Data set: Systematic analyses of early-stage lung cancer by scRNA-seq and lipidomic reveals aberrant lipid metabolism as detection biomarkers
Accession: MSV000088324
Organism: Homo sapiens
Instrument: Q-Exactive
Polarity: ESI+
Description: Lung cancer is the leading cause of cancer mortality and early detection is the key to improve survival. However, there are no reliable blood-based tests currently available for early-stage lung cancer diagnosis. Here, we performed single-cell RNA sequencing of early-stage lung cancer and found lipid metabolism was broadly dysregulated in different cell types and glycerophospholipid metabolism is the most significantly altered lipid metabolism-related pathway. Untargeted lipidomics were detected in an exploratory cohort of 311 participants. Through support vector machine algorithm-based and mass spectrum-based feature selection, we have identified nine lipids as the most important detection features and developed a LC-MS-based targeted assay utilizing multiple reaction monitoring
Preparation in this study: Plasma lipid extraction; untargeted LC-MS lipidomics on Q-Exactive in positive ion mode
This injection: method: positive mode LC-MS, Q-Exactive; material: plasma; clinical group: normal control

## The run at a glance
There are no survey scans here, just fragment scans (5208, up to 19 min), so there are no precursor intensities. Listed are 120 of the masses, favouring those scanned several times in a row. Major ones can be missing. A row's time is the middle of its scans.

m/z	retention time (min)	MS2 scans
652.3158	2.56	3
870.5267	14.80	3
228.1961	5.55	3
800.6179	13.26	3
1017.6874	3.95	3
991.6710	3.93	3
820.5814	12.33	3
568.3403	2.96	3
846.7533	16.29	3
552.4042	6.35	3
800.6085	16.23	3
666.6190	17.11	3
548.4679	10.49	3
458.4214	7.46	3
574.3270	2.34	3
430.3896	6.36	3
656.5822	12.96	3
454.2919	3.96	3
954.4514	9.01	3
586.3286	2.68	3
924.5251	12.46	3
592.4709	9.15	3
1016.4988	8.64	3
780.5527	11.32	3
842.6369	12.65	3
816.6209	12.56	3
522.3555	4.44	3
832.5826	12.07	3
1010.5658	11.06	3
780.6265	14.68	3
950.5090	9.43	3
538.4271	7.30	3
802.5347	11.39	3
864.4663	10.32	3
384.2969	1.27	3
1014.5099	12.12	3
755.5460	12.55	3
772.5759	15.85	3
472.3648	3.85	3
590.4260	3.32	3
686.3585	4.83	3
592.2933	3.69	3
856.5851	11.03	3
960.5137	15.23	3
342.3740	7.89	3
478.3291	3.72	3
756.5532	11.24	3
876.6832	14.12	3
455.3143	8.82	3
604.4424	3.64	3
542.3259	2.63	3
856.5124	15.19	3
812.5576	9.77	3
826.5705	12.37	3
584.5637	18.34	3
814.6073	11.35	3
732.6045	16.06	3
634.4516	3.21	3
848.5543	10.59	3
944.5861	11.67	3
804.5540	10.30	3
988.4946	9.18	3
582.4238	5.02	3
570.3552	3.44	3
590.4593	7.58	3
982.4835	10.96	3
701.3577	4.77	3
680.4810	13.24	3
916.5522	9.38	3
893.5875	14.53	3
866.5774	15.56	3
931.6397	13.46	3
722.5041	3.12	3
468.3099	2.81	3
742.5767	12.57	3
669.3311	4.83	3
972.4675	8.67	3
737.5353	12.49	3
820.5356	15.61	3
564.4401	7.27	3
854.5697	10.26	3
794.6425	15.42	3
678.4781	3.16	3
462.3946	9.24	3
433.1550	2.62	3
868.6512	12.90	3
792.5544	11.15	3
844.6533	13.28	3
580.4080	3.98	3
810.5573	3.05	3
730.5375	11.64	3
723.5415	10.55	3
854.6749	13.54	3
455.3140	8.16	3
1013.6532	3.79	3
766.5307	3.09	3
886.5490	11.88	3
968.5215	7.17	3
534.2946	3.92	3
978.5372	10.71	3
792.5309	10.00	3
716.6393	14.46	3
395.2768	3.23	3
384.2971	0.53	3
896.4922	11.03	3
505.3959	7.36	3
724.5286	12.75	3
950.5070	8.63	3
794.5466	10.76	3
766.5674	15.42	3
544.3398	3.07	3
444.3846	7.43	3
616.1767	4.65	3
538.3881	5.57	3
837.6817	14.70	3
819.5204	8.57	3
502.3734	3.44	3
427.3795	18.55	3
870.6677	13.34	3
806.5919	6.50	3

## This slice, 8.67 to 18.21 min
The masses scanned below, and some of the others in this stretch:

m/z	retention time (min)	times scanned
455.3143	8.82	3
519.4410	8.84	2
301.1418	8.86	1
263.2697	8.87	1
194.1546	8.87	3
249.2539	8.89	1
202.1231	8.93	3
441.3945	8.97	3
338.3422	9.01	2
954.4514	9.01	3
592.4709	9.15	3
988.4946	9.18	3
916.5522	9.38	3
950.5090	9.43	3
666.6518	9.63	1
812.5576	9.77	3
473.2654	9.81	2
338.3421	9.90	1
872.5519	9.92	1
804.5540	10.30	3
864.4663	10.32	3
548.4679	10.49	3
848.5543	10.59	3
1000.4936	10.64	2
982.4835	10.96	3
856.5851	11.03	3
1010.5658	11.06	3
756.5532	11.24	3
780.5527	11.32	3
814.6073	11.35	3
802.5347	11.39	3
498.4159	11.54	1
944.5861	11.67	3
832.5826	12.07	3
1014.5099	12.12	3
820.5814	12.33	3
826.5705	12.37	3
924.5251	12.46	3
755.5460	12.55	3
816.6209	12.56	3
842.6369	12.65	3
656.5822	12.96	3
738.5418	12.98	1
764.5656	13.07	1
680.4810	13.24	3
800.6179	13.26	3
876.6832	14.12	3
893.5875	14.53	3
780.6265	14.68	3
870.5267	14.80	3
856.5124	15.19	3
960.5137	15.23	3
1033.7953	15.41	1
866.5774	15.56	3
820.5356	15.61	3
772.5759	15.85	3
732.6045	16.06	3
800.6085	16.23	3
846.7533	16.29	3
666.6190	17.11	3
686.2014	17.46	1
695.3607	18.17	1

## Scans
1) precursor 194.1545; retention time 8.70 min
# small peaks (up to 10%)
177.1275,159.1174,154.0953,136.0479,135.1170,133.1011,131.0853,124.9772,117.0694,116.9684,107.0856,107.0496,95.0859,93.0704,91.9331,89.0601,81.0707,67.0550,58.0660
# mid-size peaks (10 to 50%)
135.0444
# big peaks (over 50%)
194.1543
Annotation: Neutral losses: H2O + NH3 to 159.1174. Ion C12H20NO+, likely [M+H]+ of C12H19NO; structure open.

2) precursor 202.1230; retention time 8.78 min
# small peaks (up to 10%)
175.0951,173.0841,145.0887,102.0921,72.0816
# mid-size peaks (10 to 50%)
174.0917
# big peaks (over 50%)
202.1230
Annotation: Neutral losses: C2H4 to 174.0917. [M+H]+ of C13H15NO; best candidate, uncertain: 6-ethoxy-2,4-dimethylquinoline, CCOc1ccc2nc(C)cc(C)c2c1.
Candidates for C13H15NO [M+H]+, with the chance of each:
  6-ethoxy-2,4-dimethylquinoline, CCOc1ccc2nc(C)cc(C)c2c1 (66%)
  other (34%)

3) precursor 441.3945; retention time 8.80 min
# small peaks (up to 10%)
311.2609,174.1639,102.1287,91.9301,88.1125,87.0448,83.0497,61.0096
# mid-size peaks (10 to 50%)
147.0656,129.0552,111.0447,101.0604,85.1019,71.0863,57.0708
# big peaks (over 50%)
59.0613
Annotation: Ion C27H53O4+, likely [M+H]+ of C27H52O4; structure open. Class: Fatty Acyls.
Candidates for C27H52O4 [M+H]+, with the chance of each:
  CCCCCCCCCCCCCOC(=O)CCCCC(=O)OCCCCCCCC (in silico) (14%)
  other (86%)

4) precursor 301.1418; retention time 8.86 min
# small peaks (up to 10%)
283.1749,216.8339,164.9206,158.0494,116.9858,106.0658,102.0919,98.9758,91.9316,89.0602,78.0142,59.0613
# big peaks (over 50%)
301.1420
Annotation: Fragments with one fitting formula: 106.0658 C7H8N+, 89.0602 C4H9O2+, 59.0613 C2H7N2+. Possible markers: 89.0602 (polyethylene glycol unit).

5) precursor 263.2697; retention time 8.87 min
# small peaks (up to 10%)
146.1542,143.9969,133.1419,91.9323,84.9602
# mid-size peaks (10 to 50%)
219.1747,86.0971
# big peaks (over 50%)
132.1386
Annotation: Best ion formula, uncertain: C14H35N2O2+.

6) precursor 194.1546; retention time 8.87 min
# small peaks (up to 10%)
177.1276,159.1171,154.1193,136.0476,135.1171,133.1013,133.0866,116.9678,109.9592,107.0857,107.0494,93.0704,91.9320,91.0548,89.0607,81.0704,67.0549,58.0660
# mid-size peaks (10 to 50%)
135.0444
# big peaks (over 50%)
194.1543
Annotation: Ion C12H20NO+, likely [M+H]+ of C12H19NO; structure open.

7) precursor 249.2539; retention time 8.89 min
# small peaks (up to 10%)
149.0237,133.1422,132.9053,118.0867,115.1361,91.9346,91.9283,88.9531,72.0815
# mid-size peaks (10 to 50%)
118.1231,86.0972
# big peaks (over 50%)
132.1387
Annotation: Fragments with one fitting formula: 132.1387 C7H18NO+, 118.1231 C6H16NO+.

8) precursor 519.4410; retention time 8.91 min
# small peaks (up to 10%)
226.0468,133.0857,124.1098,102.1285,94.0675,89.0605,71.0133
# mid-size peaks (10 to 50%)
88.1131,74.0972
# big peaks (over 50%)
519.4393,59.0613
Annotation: Ion formula C31H60NaO4+; adduct and structure open. This ion alone may not settle the call. Much of the strong signal is not assigned to this ion.

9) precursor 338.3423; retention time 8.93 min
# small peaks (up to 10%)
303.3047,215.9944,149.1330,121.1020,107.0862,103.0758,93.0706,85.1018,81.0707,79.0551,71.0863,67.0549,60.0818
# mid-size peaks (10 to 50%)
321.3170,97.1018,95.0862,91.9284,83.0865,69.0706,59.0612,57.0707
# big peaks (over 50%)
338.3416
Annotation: Neutral losses: NH3 to 321.3170. Ion C22H44NO+, likely [M+H]+ of C22H43NO; structure open.

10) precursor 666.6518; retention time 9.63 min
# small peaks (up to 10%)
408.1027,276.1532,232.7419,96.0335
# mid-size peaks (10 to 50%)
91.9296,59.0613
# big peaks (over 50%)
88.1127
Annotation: Fragments with one fitting formula: 88.1127 C5H14N+, 59.0613 C2H7N2+. Formula candidates: C46H84NO+ 0.21.

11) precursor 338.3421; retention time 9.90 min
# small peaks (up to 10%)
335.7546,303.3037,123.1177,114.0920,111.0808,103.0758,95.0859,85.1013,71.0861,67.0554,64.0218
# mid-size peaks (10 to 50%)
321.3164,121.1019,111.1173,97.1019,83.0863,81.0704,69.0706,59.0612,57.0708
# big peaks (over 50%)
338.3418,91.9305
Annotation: Neutral losses: NH3 to 321.3164. Ion C22H44NO+, likely [M+H]+ of C22H43NO; structure open.

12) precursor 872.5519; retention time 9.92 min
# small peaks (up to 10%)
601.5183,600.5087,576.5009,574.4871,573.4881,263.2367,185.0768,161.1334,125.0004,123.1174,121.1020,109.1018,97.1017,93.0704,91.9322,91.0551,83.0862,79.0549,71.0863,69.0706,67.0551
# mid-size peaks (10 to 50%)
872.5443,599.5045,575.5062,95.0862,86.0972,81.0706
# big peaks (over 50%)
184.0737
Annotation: Fragments with one fitting formula: 109.1018 C8H13+, 95.0862 C7H11+, 86.0972 C5H12N+, 81.0706 C6H9+, 67.0551 C5H7+.

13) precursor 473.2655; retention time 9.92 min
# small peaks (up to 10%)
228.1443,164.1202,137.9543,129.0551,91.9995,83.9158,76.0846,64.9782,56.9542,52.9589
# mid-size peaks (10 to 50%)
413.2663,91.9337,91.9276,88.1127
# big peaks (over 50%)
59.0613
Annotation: Fragments with one fitting formula: 88.1127 C5H14N+, 59.0613 C2H7N2+. Formula candidates: C26H37N2O6+ 0.17.

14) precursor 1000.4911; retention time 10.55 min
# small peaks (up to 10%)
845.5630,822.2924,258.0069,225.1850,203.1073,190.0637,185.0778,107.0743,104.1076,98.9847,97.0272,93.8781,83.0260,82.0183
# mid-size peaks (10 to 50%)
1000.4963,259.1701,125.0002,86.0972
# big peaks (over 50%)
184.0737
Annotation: Fragments with one fitting formula: 104.1076 C5H14NO+, 86.0972 C5H12N+.

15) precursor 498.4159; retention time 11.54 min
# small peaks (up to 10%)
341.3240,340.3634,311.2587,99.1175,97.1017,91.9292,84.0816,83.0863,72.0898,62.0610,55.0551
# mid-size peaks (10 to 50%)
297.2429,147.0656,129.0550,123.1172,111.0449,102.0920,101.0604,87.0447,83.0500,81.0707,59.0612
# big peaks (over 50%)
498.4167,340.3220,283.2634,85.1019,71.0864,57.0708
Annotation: Best ion formula, uncertain: C29H56NO5+. This ion alone may not settle the call.

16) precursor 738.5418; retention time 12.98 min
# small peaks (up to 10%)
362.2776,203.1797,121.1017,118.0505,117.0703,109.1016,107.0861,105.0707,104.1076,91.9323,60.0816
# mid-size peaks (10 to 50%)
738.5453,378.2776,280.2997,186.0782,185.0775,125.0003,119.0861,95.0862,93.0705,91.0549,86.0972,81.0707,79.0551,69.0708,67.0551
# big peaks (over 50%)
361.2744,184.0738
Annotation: [M+H]+ of PC O-34:5, C42H76NO7P (rule-based lipid annotation). Only the total of carbons and double bonds is known.

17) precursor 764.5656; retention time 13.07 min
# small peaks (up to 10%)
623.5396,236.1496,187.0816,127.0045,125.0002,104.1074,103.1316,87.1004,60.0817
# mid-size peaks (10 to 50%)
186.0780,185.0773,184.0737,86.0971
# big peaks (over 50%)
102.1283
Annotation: Fragments with one fitting formula: 102.1283 C6H16N+, 86.0971 C5H12N+, 60.0817 C3H10N+.

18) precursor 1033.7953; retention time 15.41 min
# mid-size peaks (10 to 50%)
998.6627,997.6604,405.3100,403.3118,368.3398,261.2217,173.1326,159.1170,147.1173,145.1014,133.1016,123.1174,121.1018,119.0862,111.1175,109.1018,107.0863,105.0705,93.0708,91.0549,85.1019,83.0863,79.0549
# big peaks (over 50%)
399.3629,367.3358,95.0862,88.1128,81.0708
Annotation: Best ion formula, uncertain: C67H105N2O6+. This ion alone may not settle the call.

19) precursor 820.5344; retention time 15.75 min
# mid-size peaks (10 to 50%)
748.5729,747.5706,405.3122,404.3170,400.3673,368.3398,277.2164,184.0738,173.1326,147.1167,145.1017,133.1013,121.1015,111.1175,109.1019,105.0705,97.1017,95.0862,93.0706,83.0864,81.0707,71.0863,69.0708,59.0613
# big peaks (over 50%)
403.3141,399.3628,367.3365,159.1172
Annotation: Fragments with one fitting formula: 145.1017 C11H13+, 95.0862 C7H11+, 83.0864 C6H11+, 81.0707 C6H9+, 69.0708 C5H9+.

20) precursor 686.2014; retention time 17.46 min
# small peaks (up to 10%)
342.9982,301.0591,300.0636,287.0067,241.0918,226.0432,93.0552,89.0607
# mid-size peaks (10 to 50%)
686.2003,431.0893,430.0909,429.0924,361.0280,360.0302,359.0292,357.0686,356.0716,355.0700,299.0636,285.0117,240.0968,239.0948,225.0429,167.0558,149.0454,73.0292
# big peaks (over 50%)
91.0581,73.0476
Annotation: Reads as siloxane background ion.

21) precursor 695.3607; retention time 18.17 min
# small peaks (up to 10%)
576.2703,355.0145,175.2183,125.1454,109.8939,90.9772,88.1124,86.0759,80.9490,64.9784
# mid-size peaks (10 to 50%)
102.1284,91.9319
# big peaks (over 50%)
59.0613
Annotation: Fragments with one fitting formula: 102.1284 C6H16N+, 88.1124 C5H14N+, 59.0613 C2H7N2+.

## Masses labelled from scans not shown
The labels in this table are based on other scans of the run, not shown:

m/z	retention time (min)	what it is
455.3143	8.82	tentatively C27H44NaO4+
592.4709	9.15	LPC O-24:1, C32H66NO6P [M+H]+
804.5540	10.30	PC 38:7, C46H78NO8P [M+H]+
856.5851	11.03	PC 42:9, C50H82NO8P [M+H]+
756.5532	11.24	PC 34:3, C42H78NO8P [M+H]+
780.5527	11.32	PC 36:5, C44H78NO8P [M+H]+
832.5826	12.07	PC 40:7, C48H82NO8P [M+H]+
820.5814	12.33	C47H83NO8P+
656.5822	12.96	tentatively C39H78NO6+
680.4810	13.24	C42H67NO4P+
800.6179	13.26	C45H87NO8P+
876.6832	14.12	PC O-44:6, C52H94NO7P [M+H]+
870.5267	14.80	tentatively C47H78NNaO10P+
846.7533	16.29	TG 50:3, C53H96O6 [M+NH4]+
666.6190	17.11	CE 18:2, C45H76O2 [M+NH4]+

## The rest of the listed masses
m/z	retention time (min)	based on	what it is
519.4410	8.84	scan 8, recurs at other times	probably C31H60NaO4+ (the spectrum may be mixed) (perhaps background, or a peak's tail)
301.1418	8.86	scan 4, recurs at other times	unknown (perhaps background, or a peak's tail)
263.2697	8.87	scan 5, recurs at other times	tentatively C14H35N2O2+ (perhaps background, or a peak's tail)
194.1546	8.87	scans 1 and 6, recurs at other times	probably C12H19NO [M+H]+ (perhaps background, or a peak's tail)
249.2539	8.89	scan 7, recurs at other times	unknown (perhaps background, or a peak's tail)
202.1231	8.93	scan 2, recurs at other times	tentatively 6-ethoxy-2,4-dimethylquinoline, C13H15NO [M+H]+ (perhaps background, or a peak's tail)
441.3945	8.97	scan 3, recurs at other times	probably C27H52O4 [M+H]+ (perhaps background, or a peak's tail)
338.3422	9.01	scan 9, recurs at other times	probably C22H43NO [M+H]+ (perhaps background, or a peak's tail)
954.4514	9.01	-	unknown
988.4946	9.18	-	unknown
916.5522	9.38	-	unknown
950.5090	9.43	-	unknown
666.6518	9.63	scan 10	unknown
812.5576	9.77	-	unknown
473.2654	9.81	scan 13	unknown
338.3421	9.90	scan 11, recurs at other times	probably C22H43NO [M+H]+ (perhaps background, or a peak's tail)
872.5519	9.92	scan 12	unknown
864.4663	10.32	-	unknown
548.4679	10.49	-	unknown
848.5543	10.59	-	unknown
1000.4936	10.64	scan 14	unknown
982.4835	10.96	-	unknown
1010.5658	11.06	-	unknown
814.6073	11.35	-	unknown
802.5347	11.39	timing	probably [M+Na]+ of the molecule that gives 780.5527 (PC 36:5)
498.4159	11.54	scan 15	tentatively C29H56NO5+
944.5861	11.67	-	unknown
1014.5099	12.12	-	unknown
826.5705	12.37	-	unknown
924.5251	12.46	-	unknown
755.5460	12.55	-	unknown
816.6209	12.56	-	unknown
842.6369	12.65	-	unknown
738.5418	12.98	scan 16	PC O-34:5, C42H76NO7P [M+H]+
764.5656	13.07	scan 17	unknown
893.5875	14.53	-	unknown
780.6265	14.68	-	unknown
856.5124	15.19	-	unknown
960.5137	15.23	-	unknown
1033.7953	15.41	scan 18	tentatively C67H105N2O6+
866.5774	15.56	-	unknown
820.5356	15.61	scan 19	unknown
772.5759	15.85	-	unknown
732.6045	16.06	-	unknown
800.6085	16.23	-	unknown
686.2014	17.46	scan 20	probably a siloxane background ion
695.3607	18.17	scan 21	unknown

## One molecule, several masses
- At 11.32 min, 2 masses probably come from one molecule, PC 36:5 (C44H78NO8P): 780.5527 [M+H]+ and 802.5347 [M+Na]+.